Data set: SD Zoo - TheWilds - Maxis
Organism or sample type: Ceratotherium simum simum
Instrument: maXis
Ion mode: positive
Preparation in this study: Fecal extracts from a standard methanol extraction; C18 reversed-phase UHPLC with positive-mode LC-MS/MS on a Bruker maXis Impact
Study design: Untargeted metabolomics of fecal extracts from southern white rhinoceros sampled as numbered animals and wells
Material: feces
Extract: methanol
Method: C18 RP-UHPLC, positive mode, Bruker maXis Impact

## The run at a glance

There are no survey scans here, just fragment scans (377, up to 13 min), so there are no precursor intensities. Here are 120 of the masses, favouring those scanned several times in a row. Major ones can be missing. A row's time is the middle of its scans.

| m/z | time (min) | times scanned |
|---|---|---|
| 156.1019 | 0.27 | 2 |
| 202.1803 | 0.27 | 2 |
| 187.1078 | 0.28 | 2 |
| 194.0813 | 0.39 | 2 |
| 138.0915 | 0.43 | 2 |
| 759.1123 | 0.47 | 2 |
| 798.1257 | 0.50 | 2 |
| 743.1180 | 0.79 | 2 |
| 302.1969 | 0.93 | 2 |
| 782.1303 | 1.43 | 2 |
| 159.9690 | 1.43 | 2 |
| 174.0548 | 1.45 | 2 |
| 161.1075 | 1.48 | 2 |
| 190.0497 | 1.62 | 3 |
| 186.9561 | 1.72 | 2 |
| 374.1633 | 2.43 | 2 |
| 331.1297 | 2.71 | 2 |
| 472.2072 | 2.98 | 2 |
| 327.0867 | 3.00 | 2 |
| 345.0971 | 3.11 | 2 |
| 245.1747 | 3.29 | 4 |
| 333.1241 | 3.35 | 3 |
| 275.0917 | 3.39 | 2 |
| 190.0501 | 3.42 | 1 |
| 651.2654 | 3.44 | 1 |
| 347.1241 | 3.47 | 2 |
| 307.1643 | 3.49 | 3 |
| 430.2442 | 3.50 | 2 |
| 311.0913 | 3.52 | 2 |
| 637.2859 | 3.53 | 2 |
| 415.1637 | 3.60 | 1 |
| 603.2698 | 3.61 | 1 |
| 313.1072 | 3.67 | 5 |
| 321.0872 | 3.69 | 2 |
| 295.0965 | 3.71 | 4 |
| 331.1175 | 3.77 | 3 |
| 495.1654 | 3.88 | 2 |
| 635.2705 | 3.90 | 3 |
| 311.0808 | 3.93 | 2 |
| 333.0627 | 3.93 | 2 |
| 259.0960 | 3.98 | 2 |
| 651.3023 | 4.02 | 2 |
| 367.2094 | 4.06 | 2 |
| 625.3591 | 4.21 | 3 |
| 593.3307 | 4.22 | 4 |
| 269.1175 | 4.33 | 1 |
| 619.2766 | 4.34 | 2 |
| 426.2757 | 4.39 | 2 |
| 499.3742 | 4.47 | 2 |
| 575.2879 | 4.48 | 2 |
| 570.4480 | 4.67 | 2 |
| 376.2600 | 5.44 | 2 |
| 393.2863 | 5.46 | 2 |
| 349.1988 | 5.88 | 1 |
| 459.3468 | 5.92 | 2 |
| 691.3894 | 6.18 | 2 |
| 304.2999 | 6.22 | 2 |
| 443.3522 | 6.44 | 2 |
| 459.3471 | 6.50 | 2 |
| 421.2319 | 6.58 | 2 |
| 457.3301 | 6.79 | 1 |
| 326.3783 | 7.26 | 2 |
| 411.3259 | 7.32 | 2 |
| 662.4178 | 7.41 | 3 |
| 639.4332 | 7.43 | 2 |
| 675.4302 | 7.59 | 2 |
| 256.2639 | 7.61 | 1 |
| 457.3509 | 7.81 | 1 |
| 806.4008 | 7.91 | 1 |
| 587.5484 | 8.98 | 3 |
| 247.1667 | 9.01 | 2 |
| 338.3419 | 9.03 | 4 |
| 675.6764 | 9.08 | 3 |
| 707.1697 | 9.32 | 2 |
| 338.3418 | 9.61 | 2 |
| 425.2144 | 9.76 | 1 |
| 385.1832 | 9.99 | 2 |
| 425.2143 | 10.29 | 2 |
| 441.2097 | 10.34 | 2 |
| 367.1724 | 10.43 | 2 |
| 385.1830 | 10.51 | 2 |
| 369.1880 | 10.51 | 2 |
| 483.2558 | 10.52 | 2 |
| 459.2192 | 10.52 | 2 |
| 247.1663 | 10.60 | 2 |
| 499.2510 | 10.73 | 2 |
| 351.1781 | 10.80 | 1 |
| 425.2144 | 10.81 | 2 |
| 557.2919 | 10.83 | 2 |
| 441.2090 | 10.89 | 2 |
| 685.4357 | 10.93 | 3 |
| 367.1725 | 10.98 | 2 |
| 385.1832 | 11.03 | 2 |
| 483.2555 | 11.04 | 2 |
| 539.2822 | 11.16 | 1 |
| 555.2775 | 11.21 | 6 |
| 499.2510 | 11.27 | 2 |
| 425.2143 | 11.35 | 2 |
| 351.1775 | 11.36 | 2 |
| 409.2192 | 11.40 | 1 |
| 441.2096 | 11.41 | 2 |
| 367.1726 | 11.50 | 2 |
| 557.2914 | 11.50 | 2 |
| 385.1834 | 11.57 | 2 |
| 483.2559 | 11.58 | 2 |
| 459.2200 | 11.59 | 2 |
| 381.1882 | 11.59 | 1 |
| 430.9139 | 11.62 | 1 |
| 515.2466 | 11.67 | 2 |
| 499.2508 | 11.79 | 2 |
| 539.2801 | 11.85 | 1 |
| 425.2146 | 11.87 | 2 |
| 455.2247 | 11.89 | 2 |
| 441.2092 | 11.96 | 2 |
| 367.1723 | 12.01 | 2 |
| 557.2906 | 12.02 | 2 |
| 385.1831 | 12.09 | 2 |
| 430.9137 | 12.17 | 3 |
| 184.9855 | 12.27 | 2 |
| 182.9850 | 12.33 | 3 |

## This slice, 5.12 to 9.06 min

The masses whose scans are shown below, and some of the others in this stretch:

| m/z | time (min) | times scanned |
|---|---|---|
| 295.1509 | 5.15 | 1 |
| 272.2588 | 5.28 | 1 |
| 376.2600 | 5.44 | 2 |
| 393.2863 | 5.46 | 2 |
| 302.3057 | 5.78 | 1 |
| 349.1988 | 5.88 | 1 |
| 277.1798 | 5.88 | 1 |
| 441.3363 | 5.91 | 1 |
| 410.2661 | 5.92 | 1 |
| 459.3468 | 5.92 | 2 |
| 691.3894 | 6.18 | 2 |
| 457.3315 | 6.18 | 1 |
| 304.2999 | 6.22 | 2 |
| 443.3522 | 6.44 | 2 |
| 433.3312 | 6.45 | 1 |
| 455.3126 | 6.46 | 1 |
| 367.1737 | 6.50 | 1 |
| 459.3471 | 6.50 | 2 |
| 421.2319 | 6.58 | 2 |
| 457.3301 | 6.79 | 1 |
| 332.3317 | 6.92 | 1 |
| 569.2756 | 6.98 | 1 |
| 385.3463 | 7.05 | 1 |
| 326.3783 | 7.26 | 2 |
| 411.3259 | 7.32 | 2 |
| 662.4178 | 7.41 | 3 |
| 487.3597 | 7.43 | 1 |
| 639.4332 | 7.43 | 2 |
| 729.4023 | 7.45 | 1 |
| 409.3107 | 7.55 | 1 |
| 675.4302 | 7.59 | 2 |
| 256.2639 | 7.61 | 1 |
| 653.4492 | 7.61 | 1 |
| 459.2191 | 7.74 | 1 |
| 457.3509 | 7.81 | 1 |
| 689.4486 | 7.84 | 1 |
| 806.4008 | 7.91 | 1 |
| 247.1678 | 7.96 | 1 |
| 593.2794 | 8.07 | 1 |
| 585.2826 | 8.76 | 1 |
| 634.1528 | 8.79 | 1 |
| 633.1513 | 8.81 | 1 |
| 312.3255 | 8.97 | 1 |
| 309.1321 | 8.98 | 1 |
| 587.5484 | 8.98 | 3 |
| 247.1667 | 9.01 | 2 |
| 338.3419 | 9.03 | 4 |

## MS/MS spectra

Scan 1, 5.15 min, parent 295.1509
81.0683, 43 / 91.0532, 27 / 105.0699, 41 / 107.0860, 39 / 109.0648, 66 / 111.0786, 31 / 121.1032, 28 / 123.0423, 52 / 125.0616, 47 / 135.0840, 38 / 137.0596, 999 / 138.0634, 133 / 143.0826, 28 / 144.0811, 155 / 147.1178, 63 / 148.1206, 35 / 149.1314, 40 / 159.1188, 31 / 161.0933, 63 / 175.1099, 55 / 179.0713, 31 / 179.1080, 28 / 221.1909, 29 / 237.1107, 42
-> Fragments with one fitting formula: 109.0648 C7H9O+.

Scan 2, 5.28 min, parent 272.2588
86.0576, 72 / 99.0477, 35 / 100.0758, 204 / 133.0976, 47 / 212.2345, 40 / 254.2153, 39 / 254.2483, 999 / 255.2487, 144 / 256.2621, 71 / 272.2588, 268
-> Losses from the precursor: H2O to 254.2483. Tentative formulas, best first: C16H34NO2+ 0.89. The first would be C16H33NO2 as [M+H]+. Assuming C16H34NO2+: assigned ions: 254.2483 C16H32NO+, 100.0758 C5H10NO+.

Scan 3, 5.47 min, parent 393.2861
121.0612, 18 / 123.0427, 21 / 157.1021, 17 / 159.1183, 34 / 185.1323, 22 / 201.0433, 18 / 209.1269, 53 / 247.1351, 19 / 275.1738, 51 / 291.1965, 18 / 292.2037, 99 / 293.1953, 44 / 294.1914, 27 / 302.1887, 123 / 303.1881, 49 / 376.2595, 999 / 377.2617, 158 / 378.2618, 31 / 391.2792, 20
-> Tentatively CC(C)(C)C(=O)Nc1cc(NC(=O)C(C)(C)C)cc(NC(=O)C(C)(C)C)c1 (C21H33N3O3, [M+NH4]+). Class: Benzene and substituted derivatives.
Fragment ions: m/z 376.2595 C21H34N3O3+ (NH3 lost); m/z 302.1887 C19H26O3+•
Chance of each structure for C21H33N3O3 [M+NH4]+: CC(C)(C)C(=O)Nc1cc(NC(=O)C(C)(C)C)cc(NC(=O)C(C)(C)C)c1 0.66; N-[3,5-bis(2-methylbutanoylamino)phenyl]-2-methylbutanamide, CCC(C)C(=O)Nc1cc(NC(=O)C(C)CC)cc(NC(=O)C(C)CC)c1 0.05; something else 0.29

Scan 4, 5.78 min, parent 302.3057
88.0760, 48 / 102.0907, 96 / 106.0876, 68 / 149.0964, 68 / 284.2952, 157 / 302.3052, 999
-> The ion is C18H40NO2+.
Fragment ions: m/z 302.3052 precursor; m/z 284.2952 C18H38NO+ (H2O lost); m/z 102.0907 C5H12NO+; m/z 88.0760 C4H10NO+

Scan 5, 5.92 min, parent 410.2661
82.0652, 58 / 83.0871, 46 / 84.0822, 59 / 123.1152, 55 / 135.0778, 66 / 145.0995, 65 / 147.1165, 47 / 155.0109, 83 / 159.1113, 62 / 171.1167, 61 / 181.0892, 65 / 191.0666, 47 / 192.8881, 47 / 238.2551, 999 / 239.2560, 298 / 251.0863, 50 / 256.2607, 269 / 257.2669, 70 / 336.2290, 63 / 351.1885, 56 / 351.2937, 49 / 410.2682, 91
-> The ion is C19H41NO6P+. This scan alone may not settle the call.

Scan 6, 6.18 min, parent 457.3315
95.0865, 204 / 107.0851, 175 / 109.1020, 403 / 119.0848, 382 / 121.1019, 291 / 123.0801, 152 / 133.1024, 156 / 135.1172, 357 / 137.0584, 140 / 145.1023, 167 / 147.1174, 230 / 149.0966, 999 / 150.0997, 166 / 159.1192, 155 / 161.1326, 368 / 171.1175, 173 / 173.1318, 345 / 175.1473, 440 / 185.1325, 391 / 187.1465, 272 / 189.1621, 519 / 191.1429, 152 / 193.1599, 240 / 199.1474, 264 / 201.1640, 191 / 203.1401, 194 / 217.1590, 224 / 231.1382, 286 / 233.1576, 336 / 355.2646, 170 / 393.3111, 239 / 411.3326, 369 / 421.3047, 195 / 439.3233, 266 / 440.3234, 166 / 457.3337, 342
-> C29H45O4+; most likely C29H44O4 as [M+H]+. No structure assigned.
Fragment ions: m/z 457.3337 precursor; m/z 355.2646 C24H35O2+ (C5H10O2 lost); m/z 231.1382 C15H19O2+; m/z 217.1590 C15H21O+; m/z 201.1640 C15H21+; m/z 199.1474 C15H19+; m/z 191.1429 C13H19O+; m/z 185.1325 C14H17+; m/z 175.1473 C13H19+; m/z 173.1318 C13H17+; m/z 171.1175 C13H15+; m/z 161.1326 C12H17+; m/z 149.0966 C10H13O+; m/z 147.1174 C11H15+; m/z 135.1172 C10H15+; m/z 123.0801 C8H11O+; m/z 121.1019 C9H13+; m/z 119.0848 C9H11+; m/z 109.1020 C8H13+; m/z 107.0851 C8H11+; m/z 95.0865 C7H11+
Chance of each structure for C29H44O4 [M+H]+: 30-Norhederagenin, C=C1CCC2(C(=O)O)CCC3(C)C(=CCC4C5(C)CCC(O)C(C)(CO)C5CCC43C)C2C1 0.11; CC(C)=CCCC1=C2C(CC3(C)C2CC(O)C2C4(C)CCC(O)C(C)C4CCC23C)OC1=O 0.04; something else 0.85

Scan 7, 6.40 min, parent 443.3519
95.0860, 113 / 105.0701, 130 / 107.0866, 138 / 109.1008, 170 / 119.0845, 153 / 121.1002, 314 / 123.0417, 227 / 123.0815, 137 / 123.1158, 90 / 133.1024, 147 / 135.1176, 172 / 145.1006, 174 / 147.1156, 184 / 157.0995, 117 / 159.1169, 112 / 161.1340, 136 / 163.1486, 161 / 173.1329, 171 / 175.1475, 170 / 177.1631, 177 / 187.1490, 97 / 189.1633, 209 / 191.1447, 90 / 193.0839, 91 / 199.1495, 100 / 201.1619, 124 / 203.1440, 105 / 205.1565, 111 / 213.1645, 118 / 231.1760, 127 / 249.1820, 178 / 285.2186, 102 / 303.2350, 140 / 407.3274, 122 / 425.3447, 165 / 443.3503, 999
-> The ion is C29H47O3+.

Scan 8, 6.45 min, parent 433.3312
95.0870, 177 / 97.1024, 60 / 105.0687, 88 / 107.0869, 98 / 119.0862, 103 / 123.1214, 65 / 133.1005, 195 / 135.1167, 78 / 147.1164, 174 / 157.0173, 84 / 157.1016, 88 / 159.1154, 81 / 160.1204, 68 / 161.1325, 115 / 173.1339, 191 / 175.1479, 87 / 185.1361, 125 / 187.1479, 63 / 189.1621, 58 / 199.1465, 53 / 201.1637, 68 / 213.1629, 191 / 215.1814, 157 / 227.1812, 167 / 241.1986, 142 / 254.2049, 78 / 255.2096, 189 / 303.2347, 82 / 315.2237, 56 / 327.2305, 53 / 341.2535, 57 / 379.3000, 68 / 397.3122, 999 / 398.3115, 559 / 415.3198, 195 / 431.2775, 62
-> The ion is C27H45O4+.

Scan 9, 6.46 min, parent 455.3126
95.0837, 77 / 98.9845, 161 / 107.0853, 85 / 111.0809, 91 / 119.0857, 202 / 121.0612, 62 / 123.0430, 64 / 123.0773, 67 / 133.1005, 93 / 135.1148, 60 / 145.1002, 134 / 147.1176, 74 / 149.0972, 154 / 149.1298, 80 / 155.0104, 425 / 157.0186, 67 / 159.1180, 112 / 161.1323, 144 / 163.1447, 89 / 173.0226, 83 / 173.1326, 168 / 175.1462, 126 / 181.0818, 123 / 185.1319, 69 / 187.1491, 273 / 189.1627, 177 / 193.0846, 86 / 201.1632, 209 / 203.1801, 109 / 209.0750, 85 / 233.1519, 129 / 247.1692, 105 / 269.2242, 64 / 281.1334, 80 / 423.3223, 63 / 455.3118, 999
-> Ion formula probably C27H44NaO4+. This scan alone may not settle the call.
Fragment ions: m/z 455.3118 precursor; m/z 247.1692 C16H23O2+; m/z 233.1519 C13H22NaO2+; m/z 203.1801 C15H23+; m/z 201.1632 C15H21+; m/z 193.0846 C9H14NaO3+; m/z 187.1491 C14H19+; m/z 185.1319 C14H17+; m/z 173.1326 C13H17+; m/z 161.1323 C12H17+; m/z 147.1176 C11H15+; m/z 133.1005 C10H13+; m/z 123.0773 C6H12NaO+; m/z 119.0857 C9H11+; m/z 111.0809 C7H11O+; m/z 107.0853 C8H11+
Chance of each structure for C27H44O4 [M+Na]+: Calcitetrol, C=C1C(=CC=C2CCCC3(C)C2CCC3C(C)CCC(O)C(C)(C)O)CC(O)CC1O 0.14; something else 0.86

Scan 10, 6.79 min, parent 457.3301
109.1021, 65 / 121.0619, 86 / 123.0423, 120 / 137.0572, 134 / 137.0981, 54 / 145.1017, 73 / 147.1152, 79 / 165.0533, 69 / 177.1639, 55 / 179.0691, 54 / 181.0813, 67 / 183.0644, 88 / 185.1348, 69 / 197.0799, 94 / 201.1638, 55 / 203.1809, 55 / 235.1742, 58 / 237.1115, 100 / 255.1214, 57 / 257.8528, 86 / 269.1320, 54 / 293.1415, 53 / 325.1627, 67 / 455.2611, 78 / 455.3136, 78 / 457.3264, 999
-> Ion formula probably C27H46NaO4+. This scan alone may not settle the call.

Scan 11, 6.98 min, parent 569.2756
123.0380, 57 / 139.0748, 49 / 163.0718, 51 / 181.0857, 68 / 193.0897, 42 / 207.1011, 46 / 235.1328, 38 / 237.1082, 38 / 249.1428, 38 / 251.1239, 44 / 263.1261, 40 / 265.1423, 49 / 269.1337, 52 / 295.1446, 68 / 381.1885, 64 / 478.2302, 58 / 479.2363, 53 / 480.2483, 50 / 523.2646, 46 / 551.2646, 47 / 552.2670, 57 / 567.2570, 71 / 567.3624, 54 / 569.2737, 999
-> Ion formula probably C33H37N4O5+. This scan alone may not settle the call.
Fragment ions: m/z 569.2737 precursor; m/z 551.2646 C33H35N4O4+ (H2O lost); m/z 480.2483 C27H34N3O5+ (C6H3N lost); m/z 295.1446 C18H19N2O2+; m/z 269.1337 C21H17+; m/z 265.1423 C13H19N3O3+•; m/z 263.1261 C13H17N3O3+•; m/z 235.1328 C14H19O3+; m/z 207.1011 C12H15O3+; m/z 193.0897 C14H11N+•; m/z 181.0857 C10H13O3+; m/z 163.0718 C5H11N2O4+; m/z 139.0748 C8H11O2+

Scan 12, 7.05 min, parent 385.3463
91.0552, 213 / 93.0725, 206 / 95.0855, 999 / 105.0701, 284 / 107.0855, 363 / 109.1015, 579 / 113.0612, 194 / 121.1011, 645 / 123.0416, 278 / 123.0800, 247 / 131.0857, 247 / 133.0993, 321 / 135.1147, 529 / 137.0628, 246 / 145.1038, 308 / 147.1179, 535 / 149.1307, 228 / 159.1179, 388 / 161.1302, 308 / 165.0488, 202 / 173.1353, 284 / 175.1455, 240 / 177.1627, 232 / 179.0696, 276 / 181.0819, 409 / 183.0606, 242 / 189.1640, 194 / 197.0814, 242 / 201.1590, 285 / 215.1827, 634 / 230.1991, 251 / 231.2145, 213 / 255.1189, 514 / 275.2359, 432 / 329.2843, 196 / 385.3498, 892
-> The ion is C27H45O+.

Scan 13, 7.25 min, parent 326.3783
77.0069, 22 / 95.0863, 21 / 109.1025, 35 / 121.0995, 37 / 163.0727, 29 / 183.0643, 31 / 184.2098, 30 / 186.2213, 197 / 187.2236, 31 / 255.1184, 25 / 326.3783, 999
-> [M]+ of C22H48N; a weak lead is Didecyl-dimethylammonium, CCCCCCCCCC[N+](C)(C)CCCCCCCCCC or something close to it.

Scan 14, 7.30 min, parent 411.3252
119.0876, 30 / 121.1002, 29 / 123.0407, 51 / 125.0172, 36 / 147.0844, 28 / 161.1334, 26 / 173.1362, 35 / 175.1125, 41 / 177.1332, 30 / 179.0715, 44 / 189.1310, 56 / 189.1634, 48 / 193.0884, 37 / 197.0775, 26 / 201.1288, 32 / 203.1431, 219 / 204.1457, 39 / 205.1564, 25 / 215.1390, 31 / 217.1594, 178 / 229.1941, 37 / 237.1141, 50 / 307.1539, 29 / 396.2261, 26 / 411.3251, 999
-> Ion formula probably C28H43O2+.

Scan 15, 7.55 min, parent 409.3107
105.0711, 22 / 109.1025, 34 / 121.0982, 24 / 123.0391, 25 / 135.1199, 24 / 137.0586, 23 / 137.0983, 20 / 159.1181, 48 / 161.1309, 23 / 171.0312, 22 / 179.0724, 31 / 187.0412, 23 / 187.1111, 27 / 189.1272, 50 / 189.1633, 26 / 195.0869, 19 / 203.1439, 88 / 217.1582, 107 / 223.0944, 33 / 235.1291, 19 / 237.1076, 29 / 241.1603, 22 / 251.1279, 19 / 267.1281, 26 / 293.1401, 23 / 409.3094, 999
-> Ion formula probably C28H41O2+.

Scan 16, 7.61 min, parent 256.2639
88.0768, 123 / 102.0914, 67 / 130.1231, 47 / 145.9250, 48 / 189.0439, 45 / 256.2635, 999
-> C16H34NO+; most likely C16H33NO as [M+H]+. No structure assigned.

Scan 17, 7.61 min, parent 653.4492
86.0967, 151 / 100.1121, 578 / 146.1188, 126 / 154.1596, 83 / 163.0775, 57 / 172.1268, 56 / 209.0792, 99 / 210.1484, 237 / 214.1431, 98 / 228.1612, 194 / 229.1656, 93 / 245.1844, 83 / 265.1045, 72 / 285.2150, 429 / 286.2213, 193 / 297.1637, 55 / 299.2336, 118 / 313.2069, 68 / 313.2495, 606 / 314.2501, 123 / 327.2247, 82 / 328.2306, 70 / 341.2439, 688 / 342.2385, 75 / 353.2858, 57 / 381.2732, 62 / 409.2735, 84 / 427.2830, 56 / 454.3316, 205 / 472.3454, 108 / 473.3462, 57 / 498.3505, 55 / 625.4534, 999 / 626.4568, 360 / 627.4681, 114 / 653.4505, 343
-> [M+H]+ of C34H60N4O8; a weak lead is Sporidesmolide II, CCC(C)C1N=C(O)C(C(C)C)OC(=O)C(CC(C)C)N(C)C(=O)C(C(C)C)N=C(O)C(C(C)C)OC(=O)C(CC(C)C)N=C1O or something close to it. Class: Peptidomimetics.
Fragment ions: m/z 653.4505 precursor; m/z 625.4534 C33H61N4O7+ (CO lost); m/z 472.3454 C32H44N2O+•; m/z 342.2385 C17H32N3O4+; m/z 341.2439 C18H33N2O4+; m/z 327.2247 C12H31N4O6+; m/z 313.2495 C17H33N2O3+; m/z 299.2336 C16H31N2O3+; m/z 297.1637 C23H21+; m/z 214.1431 C11H20NO3+; m/z 210.1484 C12H20NO2+; m/z 154.1596 C10H20N+; m/z 100.1121 C6H14N+; m/z 86.0967 C5H12N+
Chance of each structure for C34H60N4O8 [M+H]+: Sporidesmolide II, CCC(C)C1N=C(O)C(C(C)C)OC(=O)C(CC(C)C)N(C)C(=O)C(C(C)C)N=C(O)C(C(C)C)OC(=O)C(CC(C)C)N=C1O 0.41; CC(C)CC1NC(=O)C(C(C)C)NC(=O)C(C(C)C)OC(=O)C(CC(C)C)N(C)C(=O)C(C(C)C)NC(=O)C(CC(C)C)OC1=O 0.10; something else 0.49

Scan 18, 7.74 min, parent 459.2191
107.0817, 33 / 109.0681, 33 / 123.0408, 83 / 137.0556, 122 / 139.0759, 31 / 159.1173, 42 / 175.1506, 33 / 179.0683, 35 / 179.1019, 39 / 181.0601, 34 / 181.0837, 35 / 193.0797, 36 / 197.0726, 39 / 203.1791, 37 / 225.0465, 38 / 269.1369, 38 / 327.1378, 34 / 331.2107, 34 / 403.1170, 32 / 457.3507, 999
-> Reads as magnesium adduct ion (MgC16H38N3O8Cl+). This scan alone may not settle the call.

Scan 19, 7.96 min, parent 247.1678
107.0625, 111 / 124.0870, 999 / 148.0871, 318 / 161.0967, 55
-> Ion formula probably C12H19N6+.
Fragment ions: m/z 148.0871 C8H10N3+ (C4H9N3 lost); m/z 124.0870 C6H10N3+ (C6H9N3 lost)

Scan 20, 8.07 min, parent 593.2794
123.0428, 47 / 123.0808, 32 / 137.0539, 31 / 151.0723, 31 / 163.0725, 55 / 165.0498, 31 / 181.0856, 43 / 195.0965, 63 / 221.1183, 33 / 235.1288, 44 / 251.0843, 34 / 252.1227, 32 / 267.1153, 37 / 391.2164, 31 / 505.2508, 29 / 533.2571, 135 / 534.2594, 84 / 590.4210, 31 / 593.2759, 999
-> Losses from the precursor: C2H4O2 to 533.2571. Fragments with one fitting formula: 123.0808 C8H11O+.

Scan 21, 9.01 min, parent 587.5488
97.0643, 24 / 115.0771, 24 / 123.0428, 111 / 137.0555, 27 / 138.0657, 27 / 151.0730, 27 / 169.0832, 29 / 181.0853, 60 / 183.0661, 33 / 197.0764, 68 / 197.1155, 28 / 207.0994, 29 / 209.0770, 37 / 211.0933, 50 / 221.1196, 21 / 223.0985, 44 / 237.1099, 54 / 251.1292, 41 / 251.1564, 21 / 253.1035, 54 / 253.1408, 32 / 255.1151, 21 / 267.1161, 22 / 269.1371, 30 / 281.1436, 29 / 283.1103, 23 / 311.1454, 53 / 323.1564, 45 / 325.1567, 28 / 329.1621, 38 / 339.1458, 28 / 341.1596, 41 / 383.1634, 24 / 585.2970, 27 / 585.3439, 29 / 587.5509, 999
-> Ion formula probably C36H72N2NaO2+. This ion alone may not settle the call.

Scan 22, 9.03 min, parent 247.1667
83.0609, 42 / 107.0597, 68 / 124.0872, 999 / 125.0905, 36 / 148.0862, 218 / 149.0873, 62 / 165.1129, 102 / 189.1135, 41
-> Ion formula probably C12H19N6+.
Fragment ions: m/z 189.1135 C10H13N4+ (C2H6N2 lost); m/z 165.1129 C8H13N4+ (C4H6N2 lost); m/z 148.0862 C8H10N3+ (C4H9N3 lost); m/z 124.0872 C6H10N3+ (C6H9N3 lost); m/z 107.0597 C6H7N2+ (C6H12N4 lost); m/z 83.0609 C4H7N2+ (C8H12N4 lost)

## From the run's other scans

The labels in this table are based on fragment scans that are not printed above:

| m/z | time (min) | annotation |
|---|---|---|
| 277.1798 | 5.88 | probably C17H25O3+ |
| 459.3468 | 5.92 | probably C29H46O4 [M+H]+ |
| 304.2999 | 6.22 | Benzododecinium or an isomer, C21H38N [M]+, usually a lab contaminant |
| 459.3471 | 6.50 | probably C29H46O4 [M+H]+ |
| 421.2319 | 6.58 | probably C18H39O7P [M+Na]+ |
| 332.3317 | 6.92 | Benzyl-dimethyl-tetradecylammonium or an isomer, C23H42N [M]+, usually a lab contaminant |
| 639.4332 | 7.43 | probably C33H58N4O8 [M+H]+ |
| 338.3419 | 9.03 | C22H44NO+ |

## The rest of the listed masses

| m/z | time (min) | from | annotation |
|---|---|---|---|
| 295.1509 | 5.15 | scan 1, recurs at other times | no label (perhaps background, or a peak's tail) |
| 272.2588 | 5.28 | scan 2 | no label |
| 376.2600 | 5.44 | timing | probably [M+H]+ of the molecule that gives 393.2863 (C21H33N3O3), usually a lab contaminant |
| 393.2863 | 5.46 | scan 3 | tentatively CC(C)(C)C(=O)Nc1cc(NC(=O)C(C)(C)C)cc(NC(=O)C(C)(C)C)c1, C21H33N3O3 [M+NH4]+, usually a lab contaminant |
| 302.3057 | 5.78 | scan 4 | C18H40NO2+ |
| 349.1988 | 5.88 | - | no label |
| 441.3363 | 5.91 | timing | probably [M+H-H2O]+ of the molecule that gives 459.3468 (C29H46O4) |
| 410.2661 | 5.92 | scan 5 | probably C19H41NO6P+ |
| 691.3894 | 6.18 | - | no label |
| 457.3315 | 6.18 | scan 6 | probably C29H44O4 [M+H]+ |
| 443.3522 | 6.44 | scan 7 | probably C29H47O3+ |
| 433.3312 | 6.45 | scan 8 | probably C27H45O4+ |
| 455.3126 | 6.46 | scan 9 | tentatively C27H44NaO4+ |
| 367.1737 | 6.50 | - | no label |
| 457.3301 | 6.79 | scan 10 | tentatively C27H46NaO4+ |
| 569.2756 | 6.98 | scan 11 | tentatively C33H37N4O5+ |
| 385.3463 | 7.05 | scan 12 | probably C27H45O+ |
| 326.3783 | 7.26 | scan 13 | tentatively Didecyl-dimethylammonium or an isomer, C22H48N [M]+, usually a lab contaminant |
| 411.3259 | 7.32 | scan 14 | tentatively C28H43O2+ |
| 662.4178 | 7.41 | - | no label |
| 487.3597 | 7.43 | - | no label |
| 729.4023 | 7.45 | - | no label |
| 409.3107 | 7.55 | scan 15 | tentatively C28H41O2+ |
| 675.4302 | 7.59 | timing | probably [M+Na]+ of the molecule that gives 653.4492 (tentatively Sporidesmolide II or an isomer) |
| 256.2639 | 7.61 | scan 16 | probably C16H33NO [M+H]+ |
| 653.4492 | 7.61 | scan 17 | tentatively Sporidesmolide II or an isomer, C34H60N4O8 [M+H]+ |
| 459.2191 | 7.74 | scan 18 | probably a magnesium adduct ion |
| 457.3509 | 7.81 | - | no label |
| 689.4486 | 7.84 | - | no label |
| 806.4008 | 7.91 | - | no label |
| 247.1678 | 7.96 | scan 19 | tentatively C12H19N6+ |
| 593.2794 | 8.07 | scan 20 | no label |
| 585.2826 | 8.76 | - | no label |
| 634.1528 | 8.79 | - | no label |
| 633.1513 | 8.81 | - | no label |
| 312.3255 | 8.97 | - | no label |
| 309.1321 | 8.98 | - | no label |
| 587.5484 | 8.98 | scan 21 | tentatively C36H72N2NaO2+ |
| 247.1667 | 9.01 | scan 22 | tentatively C12H19N6+ |

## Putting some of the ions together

- At 5.46 min, 2 masses probably come from one molecule, tentatively CC(C)(C)C(=O)Nc1cc(NC(=O)C(C)(C)C)cc(NC(=O)C(C)(C)C)c1 (C21H33N3O3), usually a lab contaminant: 393.2863 [M+NH4]+ and 376.2600 [M+H]+.
- At 5.92 min, 2 masses probably come from one molecule, C29H46O4: 459.3468 [M+H]+ and 441.3363 [M+H-H2O]+.
- At 7.61 min, 2 masses probably come from one molecule, tentatively Sporidesmolide II or an isomer (C34H60N4O8): 653.4492 [M+H]+ and 675.4302 [M+Na]+.